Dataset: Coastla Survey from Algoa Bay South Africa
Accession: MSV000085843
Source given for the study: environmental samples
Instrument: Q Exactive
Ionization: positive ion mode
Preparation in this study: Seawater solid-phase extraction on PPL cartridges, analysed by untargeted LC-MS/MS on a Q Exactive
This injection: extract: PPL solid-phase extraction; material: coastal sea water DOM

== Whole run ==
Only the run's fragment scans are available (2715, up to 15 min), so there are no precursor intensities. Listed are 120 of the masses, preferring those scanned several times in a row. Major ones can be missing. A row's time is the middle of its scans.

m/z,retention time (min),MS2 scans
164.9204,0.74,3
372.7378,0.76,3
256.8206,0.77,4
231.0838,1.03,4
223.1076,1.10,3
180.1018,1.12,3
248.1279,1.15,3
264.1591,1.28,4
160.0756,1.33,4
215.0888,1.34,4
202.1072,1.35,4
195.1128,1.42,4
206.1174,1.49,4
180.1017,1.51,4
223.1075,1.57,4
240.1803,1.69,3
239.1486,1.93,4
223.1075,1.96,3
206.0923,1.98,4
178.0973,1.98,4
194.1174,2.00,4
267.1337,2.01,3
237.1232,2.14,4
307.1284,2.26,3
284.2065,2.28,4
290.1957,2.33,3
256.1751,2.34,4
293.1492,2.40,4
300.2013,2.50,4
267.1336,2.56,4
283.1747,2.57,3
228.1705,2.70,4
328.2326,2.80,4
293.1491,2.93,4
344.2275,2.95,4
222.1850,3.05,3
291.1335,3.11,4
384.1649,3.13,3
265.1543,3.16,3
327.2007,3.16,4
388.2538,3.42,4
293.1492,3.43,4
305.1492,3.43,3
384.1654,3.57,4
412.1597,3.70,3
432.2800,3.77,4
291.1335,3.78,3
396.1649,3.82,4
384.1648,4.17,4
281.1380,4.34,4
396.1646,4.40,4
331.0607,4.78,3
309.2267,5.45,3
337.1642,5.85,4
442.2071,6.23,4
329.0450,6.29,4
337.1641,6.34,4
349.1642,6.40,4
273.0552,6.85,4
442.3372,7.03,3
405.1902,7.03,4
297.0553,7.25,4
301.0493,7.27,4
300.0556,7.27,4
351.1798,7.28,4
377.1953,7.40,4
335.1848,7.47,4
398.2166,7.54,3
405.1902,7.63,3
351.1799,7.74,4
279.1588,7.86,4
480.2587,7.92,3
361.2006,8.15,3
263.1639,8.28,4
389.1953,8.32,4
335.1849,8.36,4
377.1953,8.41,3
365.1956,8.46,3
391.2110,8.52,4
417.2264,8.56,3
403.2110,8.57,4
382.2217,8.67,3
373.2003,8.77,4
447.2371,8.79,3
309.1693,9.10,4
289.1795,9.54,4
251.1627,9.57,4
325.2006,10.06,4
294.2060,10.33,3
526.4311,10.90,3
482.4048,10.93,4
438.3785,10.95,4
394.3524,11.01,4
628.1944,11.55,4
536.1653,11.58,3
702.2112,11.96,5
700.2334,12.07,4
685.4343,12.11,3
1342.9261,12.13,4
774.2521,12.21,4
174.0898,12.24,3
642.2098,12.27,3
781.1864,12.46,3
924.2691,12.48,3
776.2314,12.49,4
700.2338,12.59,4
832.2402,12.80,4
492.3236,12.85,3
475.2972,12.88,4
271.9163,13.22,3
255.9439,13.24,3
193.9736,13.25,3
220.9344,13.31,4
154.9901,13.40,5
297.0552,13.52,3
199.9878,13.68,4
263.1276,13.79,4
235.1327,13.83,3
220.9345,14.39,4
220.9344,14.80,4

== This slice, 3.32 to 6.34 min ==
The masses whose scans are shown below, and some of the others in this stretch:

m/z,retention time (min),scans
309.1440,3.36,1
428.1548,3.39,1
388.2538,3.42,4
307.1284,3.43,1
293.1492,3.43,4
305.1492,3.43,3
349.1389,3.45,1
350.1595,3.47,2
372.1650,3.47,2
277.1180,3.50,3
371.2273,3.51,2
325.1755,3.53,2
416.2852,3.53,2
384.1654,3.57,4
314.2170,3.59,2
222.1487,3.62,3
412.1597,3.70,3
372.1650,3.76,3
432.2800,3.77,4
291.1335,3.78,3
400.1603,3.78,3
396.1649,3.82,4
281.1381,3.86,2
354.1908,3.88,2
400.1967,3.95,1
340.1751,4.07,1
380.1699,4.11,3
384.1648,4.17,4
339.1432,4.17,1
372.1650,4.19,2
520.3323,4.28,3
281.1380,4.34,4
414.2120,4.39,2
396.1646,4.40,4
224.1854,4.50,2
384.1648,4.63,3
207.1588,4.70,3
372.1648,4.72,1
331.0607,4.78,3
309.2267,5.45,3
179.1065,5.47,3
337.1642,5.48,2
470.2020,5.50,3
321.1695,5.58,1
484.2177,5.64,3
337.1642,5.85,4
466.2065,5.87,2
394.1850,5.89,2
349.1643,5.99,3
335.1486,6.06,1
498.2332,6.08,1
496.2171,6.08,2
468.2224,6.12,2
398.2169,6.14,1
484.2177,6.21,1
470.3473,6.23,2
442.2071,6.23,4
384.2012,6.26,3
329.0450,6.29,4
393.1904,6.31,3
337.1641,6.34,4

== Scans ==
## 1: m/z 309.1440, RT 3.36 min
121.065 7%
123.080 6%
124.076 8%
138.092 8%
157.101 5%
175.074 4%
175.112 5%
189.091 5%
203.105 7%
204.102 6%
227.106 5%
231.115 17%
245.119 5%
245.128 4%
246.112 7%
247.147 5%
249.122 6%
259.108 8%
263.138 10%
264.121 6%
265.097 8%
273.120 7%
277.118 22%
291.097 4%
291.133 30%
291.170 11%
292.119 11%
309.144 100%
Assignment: Composition C15H21N2O5+; not identified further.
Peak formulas, by exact mass:
121.065 C8H9O+
124.076 C7H10NO+
138.092 C8H12NO+
157.101 C12H13+
175.112 C12H15O+
189.091 C12H13O2+
204.102 C12H14NO2+
259.108 C14H15N2O3+
277.118 C14H17N2O4+ (CH4O lost)
292.119 C15H18NO5+ (NH3 lost)
309.144 precursor

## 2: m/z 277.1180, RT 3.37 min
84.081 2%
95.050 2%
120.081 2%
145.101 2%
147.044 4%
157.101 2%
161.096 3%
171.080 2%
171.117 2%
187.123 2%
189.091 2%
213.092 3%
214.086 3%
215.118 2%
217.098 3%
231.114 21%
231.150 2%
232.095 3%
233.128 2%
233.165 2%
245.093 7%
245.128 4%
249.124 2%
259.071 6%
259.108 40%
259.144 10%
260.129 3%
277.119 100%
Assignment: Likely formula C14H16N2O4 ([M+H]+, ion C14H17N2O4+).
Peak formulas, by exact mass:
84.081 C5H10N+
95.050 C6H7O+
120.081 C8H10N+
147.044 C9H7O2+
157.101 C12H13+
171.080 C12H11O+
171.117 C13H15+
187.123 C12H15N2+ (C2H2O4 lost)
189.091 C12H13O2+ (C2H4N2O2 lost)
214.086 C13H12NO2+ (CH5NO2 lost)
215.118 C13H15N2O+ (CH2O3 lost)
217.098 C12H13N2O2+ (C2H4O2 lost)
233.128 C13H17N2O2+ (CO2 lost)
245.093 C13H13N2O3+ (CH4O lost)
249.124 C13H17N2O3+ (CO lost)
259.108 C14H15N2O3+ (H2O lost)
277.119 precursor

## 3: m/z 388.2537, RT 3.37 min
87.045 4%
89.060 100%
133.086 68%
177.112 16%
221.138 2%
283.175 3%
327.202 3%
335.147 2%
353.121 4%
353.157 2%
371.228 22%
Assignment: [M+NH4]+ of C16H34O9, probably Octaethylene glycol, OCCOCCOCCOCCOCCOCCOCCOCCO. Likely class: Organooxygen compounds.
Possible structures for C16H34O9 [M+NH4]+ (probability):
Octaethylene glycol, OCCOCCOCCOCCOCCOCCOCCOCCO, p=90%
something else, p=10%
Peak formulas, by exact mass:
89.060 C4H9O2+ (*CCOCCO)
177.112 C8H17O4+ (*CCOCCOCCOCCO)
371.228 C16H35O9+ (NH3 lost)

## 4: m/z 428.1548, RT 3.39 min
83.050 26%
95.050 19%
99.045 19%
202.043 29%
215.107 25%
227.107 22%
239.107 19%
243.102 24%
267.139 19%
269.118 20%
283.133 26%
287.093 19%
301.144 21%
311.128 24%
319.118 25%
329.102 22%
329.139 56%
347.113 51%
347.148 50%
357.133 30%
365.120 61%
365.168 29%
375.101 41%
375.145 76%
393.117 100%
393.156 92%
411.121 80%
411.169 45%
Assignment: Likely formula C19H22O10 ([M+NH4]+, ion C19H26NO10+).
Peak formulas, by exact mass:
83.050 C5H7O+
95.050 C6H7O+
99.045 C5H7O2+
215.107 C14H15O2+
227.107 C15H15O2+
239.107 C16H15O2+
243.102 C15H15O3+
267.139 C18H19O2+
269.118 C17H17O3+
283.133 C18H19O3+
301.144 C18H21O4+
319.118 C17H19O6+
329.102 C18H17O6+
347.113 C18H19O7+
393.117 C19H21O9+ (H2O + NH3 lost)

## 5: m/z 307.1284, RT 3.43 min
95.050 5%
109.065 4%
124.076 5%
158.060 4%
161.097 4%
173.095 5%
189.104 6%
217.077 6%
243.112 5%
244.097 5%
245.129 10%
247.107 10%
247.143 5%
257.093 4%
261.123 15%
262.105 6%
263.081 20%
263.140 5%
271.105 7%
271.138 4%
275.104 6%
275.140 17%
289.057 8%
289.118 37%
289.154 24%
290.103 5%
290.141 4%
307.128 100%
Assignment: Likely formula C15H18N2O5 ([M+H]+, ion C15H19N2O5+).
Peak formulas, by exact mass:
95.050 C6H7O+
109.065 C7H9O+
124.076 C7H10NO+
158.060 C10H8NO+
217.077 C15H9N2+
243.112 C14H15N2O2+ (CH2O2 + H2O lost)
244.097 C14H14NO3+ (CH5NO2 lost)
245.129 C14H17N2O2+ (CH2O3 lost)
247.107 C13H15N2O3+ (C2H4O2 lost)
257.093 C14H13N2O3+
261.123 C14H17N2O3+ (CH2O2 lost)
275.104 C14H15N2O4+ (CH4O lost)
289.118 C15H17N2O4+ (H2O lost)
290.103 C15H16NO5+ (NH3 lost)
307.128 precursor

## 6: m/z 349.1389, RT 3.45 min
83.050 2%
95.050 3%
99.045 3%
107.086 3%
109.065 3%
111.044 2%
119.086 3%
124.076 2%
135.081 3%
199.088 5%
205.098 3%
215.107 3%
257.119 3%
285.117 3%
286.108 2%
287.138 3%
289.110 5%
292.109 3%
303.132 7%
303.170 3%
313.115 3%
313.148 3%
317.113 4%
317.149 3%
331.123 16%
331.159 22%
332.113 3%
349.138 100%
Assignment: Tentative composition C17H21N2O6+. This spectrum alone may not be enough to confirm it.

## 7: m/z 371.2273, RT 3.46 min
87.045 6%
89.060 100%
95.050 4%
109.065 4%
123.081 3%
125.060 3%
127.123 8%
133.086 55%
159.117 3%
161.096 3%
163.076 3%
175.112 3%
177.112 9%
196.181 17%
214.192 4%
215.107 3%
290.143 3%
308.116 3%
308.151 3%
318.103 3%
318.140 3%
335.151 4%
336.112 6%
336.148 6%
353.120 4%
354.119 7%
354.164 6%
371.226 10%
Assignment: [M+H]+ of C16H34O9; best candidate, uncertain: Octaethylene glycol, OCCOCCOCCOCCOCCOCCOCCOCCO.
Possible structures for C16H34O9 [M+H]+ (probability):
Octaethylene glycol, OCCOCCOCCOCCOCCOCCOCCOCCO, p=62%
something else, p=38%
Peak formulas, by exact mass:
87.045 C4H7O2+
89.060 C4H9O2+
109.065 C7H9O+
177.112 C8H17O4+
371.226 precursor

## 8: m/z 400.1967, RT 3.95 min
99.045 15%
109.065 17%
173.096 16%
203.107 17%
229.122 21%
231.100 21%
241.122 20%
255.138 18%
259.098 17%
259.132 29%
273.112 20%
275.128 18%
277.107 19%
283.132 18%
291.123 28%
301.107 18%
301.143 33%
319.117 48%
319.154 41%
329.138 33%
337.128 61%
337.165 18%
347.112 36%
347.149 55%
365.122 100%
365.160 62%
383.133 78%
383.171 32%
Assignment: Precursor loses NH3 to 383.171, H2O + NH3 to 365.160. By mass alone: 173.096 C12H13O+, 109.065 C7H9O+, 99.045 C5H7O2+. No confident formula. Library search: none.

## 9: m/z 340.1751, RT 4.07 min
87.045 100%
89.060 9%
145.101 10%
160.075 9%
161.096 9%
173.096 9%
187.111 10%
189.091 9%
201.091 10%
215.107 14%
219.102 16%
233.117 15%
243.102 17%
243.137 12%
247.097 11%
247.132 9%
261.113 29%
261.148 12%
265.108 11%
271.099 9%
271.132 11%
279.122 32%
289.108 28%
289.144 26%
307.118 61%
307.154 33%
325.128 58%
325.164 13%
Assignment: Tentative composition C17H26NO6+.

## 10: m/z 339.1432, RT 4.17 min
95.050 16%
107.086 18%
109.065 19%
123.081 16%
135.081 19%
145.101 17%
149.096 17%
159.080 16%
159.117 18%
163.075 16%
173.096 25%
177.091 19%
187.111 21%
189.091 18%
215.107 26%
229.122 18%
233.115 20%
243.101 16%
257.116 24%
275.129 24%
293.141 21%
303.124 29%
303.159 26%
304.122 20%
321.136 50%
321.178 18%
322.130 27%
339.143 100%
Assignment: Likely formula C17H22O7 ([M+H]+, ion C17H23O7+).
Peak formulas, by exact mass:
95.050 C6H7O+
107.086 C8H11+
109.065 C7H9O+
149.096 C10H13O+
159.080 C11H11O+
159.117 C12H15+
163.075 C10H11O2+
173.096 C12H13O+
177.091 C11H13O2+
187.111 C13H15O+
189.091 C12H13O2+
215.107 C14H15O2+
229.122 C15H17O2+
243.101 C15H15O3+
303.124 C17H19O5+ (2 H2O lost)
339.143 precursor

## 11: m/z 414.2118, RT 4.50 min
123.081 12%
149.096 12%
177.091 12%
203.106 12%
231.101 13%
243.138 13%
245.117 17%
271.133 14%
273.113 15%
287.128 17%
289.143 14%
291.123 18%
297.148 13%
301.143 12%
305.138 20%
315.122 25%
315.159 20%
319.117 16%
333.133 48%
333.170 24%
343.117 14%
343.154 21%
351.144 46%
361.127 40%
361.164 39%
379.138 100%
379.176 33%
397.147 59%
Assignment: Likely formula C20H28O8 ([M+NH4]+, ion C20H32NO8+).
Peak formulas, by exact mass:
149.096 C10H13O+
177.091 C11H13O2+
203.106 C13H15O2+
271.133 C17H19O3+
287.128 C17H19O4+
289.143 C17H21O4+
301.143 C18H21O4+
305.138 C17H21O5+
315.122 C18H19O5+
315.159 C19H23O4+
319.117 C17H19O6+
333.133 C18H21O6+
333.170 C19H25O5+
343.154 C20H23O5+
351.144 C18H23O7+
361.164 C20H25O6+ (2 H2O + NH3 lost)
379.176 C20H27O7+ (H2O + NH3 lost)

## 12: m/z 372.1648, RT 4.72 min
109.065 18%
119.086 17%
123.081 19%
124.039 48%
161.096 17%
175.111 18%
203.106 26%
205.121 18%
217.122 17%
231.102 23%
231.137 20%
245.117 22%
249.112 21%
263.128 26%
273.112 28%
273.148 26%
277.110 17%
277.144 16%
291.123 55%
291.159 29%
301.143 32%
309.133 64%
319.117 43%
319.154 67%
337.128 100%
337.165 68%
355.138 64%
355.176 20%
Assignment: Composition C17H26NO8+; not identified further. A better scan would help confirm this.
Peak formulas, by exact mass:
109.065 C7H9O+
119.086 C9H11+
175.111 C12H15O+
203.106 C13H15O2+
217.122 C14H17O2+
231.102 C14H15O3+
231.137 C15H19O2+
245.117 C15H17O3+
249.112 C14H17O4+
263.128 C15H19O4+
273.112 C16H17O4+
277.144 C16H21O4+ (CH5NO4 lost)
291.123 C16H19O5+
309.133 C16H21O6+ (CH5NO2 lost)
319.117 C17H19O6+ (2 H2O + NH3 lost)
337.128 C17H21O7+ (H2O + NH3 lost)
355.138 C17H23O8+ (NH3 lost)

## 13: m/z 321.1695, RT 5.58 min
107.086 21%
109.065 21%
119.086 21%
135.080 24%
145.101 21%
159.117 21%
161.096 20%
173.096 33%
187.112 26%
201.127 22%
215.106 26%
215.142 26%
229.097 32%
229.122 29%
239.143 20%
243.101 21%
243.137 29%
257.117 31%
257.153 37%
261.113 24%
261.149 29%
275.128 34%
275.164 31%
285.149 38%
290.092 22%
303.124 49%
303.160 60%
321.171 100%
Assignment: Likely formula C18H24O5 ([M+H]+, ion C18H25O5+).
Peak formulas, by exact mass:
107.086 C8H11+
109.065 C7H9O+
119.086 C9H11+
159.117 C12H15+
173.096 C12H13O+
187.112 C13H15O+
201.127 C14H17O+
215.106 C14H15O2+
215.142 C15H19O+
229.122 C15H17O2+ (C3H8O3 lost)
239.143 C17H19O+
243.101 C15H15O3+
243.137 C16H19O2+ (C2H6O3 lost)
257.117 C16H17O3+
257.153 C17H21O2+ (CH2O2 + H2O lost)
261.113 C15H17O4+ (C3H8O lost)
261.149 C16H21O3+ (C2H4O2 lost)
275.128 C16H19O4+ (C2H6O lost)
275.164 C17H23O3+ (CH2O2 lost)
285.149 C18H21O3+ (2 H2O lost)
303.160 C18H23O4+ (H2O lost)
321.171 precursor

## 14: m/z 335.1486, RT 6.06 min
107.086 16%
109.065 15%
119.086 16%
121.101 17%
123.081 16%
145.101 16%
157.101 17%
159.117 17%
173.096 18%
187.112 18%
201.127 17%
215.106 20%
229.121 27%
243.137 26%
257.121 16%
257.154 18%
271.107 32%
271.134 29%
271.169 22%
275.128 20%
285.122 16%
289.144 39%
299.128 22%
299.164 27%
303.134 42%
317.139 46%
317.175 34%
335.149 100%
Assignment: Likely formula C18H22O6 ([M+H]+, ion C18H23O6+).
Peak formulas, by exact mass:
107.086 C8H11+
109.065 C7H9O+
119.086 C9H11+
157.101 C12H13+
159.117 C12H15+
173.096 C12H13O+
187.112 C13H15O+
201.127 C14H17O+
215.106 C14H15O2+
243.137 C16H19O2+ (C2H4O4 lost)
257.154 C17H21O2+ (CH2O4 lost)
271.134 C17H19O3+ (CH2O2 + H2O lost)
275.128 C16H19O4+ (C2H4O2 lost)
289.144 C17H21O4+ (CH2O2 lost)
299.128 C18H19O4+ (2 H2O lost)
317.139 C18H21O5+ (H2O lost)
335.149 precursor

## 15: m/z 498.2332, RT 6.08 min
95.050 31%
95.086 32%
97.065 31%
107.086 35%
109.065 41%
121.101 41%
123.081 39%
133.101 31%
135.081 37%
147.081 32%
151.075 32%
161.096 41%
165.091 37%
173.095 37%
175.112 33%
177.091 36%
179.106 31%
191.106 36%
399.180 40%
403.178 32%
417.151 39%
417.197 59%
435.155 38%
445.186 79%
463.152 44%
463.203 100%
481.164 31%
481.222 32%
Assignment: Likely formula C24H32O10 ([M+NH4]+, ion C24H36NO10+).
Peak formulas, by exact mass:
95.050 C6H7O+
95.086 C7H11+
97.065 C6H9O+
107.086 C8H11+
109.065 C7H9O+
147.081 C10H11O+
151.075 C9H11O2+
165.091 C10H13O2+
173.095 C12H13O+
175.112 C12H15O+
177.091 C11H13O2+
179.106 C11H15O2+
191.106 C12H15O2+
399.180 C23H27O6+
445.186 C24H29O8+ (2 H2O + NH3 lost)

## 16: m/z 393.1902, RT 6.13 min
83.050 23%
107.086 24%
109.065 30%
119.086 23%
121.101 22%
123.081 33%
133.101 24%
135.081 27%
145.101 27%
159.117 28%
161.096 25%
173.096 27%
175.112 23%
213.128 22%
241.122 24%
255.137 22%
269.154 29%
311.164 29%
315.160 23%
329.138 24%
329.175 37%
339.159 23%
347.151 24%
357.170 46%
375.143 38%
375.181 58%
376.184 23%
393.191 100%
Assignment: Likely formula C21H28O7 ([M+H]+, ion C21H29O7+). Likely class: Prenol lipids.
Peak formulas, by exact mass:
83.050 C5H7O+
107.086 C8H11+
109.065 C7H9O+
119.086 C9H11+
159.117 C12H15+
173.096 C12H13O+
175.112 C12H15O+
213.128 C15H17O+
241.122 C16H17O2+
255.137 C17H19O2+
269.154 C18H21O2+
311.164 C20H23O3+
315.160 C19H23O4+ (C2H6O3 lost)
329.138 C19H21O5+
329.175 C20H25O4+ (CH2O2 + H2O lost)
339.159 C21H23O4+ (3 H2O lost)
357.170 C21H25O5+ (2 H2O lost)
375.181 C21H27O6+ (H2O lost)
393.191 precursor

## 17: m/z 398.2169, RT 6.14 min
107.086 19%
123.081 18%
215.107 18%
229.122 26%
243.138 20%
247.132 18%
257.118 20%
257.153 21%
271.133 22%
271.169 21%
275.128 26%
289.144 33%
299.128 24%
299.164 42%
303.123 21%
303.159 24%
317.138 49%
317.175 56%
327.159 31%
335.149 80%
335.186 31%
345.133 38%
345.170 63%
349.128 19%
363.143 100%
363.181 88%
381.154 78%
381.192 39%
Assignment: Likely formula C20H28O7 ([M+NH4]+, ion C20H32NO7+).
Peak formulas, by exact mass:
107.086 C8H11+
215.107 C14H15O2+
257.153 C17H21O2+
271.133 C17H19O3+
271.169 C18H23O2+
289.144 C17H21O4+
299.128 C18H19O4+
299.164 C19H23O3+
303.123 C17H19O5+
303.159 C18H23O4+
317.138 C18H21O5+
317.175 C19H25O4+
327.159 C20H23O4+
335.149 C18H23O6+
335.186 C19H27O5+ (CH5NO2 lost)
345.170 C20H25O5+ (2 H2O + NH3 lost)
363.181 C20H27O6+ (H2O + NH3 lost)
381.192 C20H29O7+ (NH3 lost)

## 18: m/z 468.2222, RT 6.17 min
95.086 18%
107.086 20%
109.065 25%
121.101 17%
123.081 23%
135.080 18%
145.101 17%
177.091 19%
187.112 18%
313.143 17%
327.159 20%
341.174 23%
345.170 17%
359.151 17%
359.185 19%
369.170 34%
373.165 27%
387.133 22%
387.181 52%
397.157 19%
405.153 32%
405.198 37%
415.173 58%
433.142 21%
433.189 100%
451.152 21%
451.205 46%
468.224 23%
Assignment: Likely formula C23H30O9 ([M+NH4]+, ion C23H34NO9+). A better scan would help confirm this.
Peak formulas, by exact mass:
95.086 C7H11+
107.086 C8H11+
109.065 C7H9O+
177.091 C11H13O2+
187.112 C13H15O+
327.159 C20H23O4+
341.174 C21H25O4+
345.170 C20H25O5+
359.185 C21H27O5+
369.170 C22H25O5+
373.165 C21H25O6+
387.181 C22H27O6+
468.224 precursor

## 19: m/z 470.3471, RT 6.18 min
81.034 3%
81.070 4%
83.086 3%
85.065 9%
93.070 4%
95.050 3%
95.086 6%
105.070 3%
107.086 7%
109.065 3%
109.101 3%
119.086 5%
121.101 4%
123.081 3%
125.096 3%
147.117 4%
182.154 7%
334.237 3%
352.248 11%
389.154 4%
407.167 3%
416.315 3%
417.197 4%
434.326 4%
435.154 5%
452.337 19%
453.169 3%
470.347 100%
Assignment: Tentatively CCCCC(O)C(O)C=CC=C(CCCCC1NC(C)CCCC1CC(=O)O)CC(O)CO or a related isomer (C26H47NO6, [M+H]+).
Possible structures for C26H47NO6 [M+H]+ (probability):
CCCCC(O)C(O)C=CC=C(CCCCC1NC(C)CCCC1CC(=O)O)CC(O)CO, p=34%
something else, p=66%
Peak formulas, by exact mass:
81.034 C5H5O+
81.070 C6H9+
83.086 C6H11+
85.065 C5H9O+
93.070 C7H9+
95.050 C6H7O+
95.086 C7H11+
105.070 C8H9+
107.086 C8H11+
109.065 C7H9O+
109.101 C8H13+
119.086 C9H11+
125.096 C8H13O+
147.117 C11H15+
182.154 C11H20NO+
352.248 C20H34NO4+
416.315 C26H42NO3+ (3 H2O lost)
434.326 C26H44NO4+ (2 H2O lost)
452.337 C26H46NO5+ (H2O lost)
470.347 precursor

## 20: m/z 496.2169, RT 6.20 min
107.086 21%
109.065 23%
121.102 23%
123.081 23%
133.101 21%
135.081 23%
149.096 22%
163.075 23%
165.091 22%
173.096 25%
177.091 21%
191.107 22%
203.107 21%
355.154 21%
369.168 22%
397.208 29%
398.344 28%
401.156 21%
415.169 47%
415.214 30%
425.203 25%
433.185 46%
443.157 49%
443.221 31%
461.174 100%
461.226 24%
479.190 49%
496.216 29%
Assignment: Likely formula C24H30O10 ([M+NH4]+, ion C24H34NO10+).
Peak formulas, by exact mass:
107.086 C8H11+
109.065 C7H9O+
149.096 C10H13O+
163.075 C10H11O2+
165.091 C10H13O2+
173.096 C12H13O+
177.091 C11H13O2+
191.107 C12H15O2+
203.107 C13H15O2+
355.154 C21H23O5+
433.185 C23H29O8+ (CH5NO2 lost)
479.190 C24H31O10+ (NH3 lost)
496.216 precursor

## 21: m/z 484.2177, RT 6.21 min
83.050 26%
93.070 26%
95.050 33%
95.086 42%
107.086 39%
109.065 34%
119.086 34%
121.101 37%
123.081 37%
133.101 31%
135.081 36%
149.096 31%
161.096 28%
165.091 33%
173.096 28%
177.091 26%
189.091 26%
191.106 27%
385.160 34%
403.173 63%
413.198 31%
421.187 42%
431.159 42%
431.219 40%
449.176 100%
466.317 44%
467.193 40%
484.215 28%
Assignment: Likely formula C23H30O10 ([M+NH4]+, ion C23H34NO10+). A better scan would help confirm this.
Peak formulas, by exact mass:
83.050 C5H7O+
93.070 C7H9+
95.050 C6H7O+
95.086 C7H11+
107.086 C8H11+
109.065 C7H9O+
119.086 C9H11+
149.096 C10H13O+
165.091 C10H13O2+
173.096 C12H13O+
177.091 C11H13O2+
189.091 C12H13O2+
191.106 C12H15O2+
467.193 C23H31O10+ (NH3 lost)
484.215 precursor

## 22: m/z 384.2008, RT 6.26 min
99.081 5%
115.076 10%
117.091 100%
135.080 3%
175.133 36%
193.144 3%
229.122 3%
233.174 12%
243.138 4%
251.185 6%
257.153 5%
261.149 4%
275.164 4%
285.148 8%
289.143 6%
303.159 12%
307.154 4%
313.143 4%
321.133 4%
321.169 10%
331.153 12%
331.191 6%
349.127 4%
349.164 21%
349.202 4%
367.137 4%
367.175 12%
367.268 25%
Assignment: Likely formula C19H26O7 ([M+NH4]+, ion C19H30NO7+).
Peak formulas, by exact mass:
99.081 C6H11O+
115.076 C6H11O2+
117.091 C6H13O2+
175.133 C9H19O3+
233.174 C12H25O4+
243.138 C16H19O2+
257.153 C17H21O2+
285.148 C18H21O3+
289.143 C17H21O4+
303.159 C18H23O4+
321.169 C18H25O5+ (CH5NO2 lost)
331.153 C19H23O5+ (2 H2O + NH3 lost)
349.164 C19H25O6+ (H2O + NH3 lost)
367.175 C19H27O7+ (NH3 lost)

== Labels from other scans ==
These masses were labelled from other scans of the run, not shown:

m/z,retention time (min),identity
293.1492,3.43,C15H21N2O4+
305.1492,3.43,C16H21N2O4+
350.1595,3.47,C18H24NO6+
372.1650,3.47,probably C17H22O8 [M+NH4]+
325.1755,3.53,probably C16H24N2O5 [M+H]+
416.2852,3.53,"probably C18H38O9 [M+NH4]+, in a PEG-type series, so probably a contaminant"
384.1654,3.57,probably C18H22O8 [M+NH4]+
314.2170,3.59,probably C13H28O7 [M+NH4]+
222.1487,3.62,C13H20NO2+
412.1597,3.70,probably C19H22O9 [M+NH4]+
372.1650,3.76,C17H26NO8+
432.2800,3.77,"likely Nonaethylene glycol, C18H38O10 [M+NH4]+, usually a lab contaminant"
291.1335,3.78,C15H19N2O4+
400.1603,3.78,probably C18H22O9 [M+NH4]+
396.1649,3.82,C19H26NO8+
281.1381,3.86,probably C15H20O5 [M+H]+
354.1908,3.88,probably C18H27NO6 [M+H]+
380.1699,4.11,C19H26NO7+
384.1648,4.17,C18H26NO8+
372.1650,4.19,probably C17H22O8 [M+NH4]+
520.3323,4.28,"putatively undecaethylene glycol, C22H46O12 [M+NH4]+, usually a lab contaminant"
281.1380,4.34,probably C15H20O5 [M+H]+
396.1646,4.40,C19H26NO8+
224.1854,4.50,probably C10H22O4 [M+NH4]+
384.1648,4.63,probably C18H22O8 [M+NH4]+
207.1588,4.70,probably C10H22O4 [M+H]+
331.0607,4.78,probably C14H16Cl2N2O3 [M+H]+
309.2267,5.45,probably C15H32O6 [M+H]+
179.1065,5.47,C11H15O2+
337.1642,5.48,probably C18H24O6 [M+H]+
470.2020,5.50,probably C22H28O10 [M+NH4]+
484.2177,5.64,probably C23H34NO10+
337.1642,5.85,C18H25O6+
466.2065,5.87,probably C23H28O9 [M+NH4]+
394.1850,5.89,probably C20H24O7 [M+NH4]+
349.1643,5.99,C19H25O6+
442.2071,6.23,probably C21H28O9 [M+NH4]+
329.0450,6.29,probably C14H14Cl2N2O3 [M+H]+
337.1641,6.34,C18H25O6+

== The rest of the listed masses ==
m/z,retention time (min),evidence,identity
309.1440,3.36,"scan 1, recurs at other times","C15H21N2O5+ (perhaps background, or a peak's tail)"
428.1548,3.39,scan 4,probably C19H22O10 [M+NH4]+
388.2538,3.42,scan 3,"likely Octaethylene glycol, C16H34O9 [M+NH4]+, usually a lab contaminant"
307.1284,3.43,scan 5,probably C15H18N2O5 [M+H]+
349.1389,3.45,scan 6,tentatively C17H21N2O6+
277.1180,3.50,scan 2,probably C14H16N2O4 [M+H]+
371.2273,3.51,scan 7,"tentatively Octaethylene glycol, C16H34O9 [M+H]+, usually a lab contaminant"
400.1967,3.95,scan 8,not assigned
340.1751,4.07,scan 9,tentatively C17H26NO6+
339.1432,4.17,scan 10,probably C17H22O7 [M+H]+
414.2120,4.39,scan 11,probably C20H28O8 [M+NH4]+
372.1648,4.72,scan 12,probably C17H26NO8+
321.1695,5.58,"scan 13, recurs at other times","probably C18H24O5 [M+H]+ (perhaps background, or a peak's tail)"
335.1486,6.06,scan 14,probably C18H22O6 [M+H]+
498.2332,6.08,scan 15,probably C24H32O10 [M+NH4]+
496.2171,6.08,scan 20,probably C24H30O10 [M+NH4]+
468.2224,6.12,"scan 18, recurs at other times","probably C23H30O9 [M+NH4]+ (perhaps background, or a peak's tail)"
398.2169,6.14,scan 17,probably C20H28O7 [M+NH4]+
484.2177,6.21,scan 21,probably C23H30O10 [M+NH4]+
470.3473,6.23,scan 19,"tentatively CCCCC(O)C(O)C=CC=C(CCCCC1NC(C)CCCC1CC(=O)O)CC(O)CO or an isomer, C26H47NO6 [M+H]+"
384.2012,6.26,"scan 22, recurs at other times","probably C19H26O7 [M+NH4]+ (perhaps background, or a peak's tail)"
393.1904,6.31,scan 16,probably C21H28O7 [M+H]+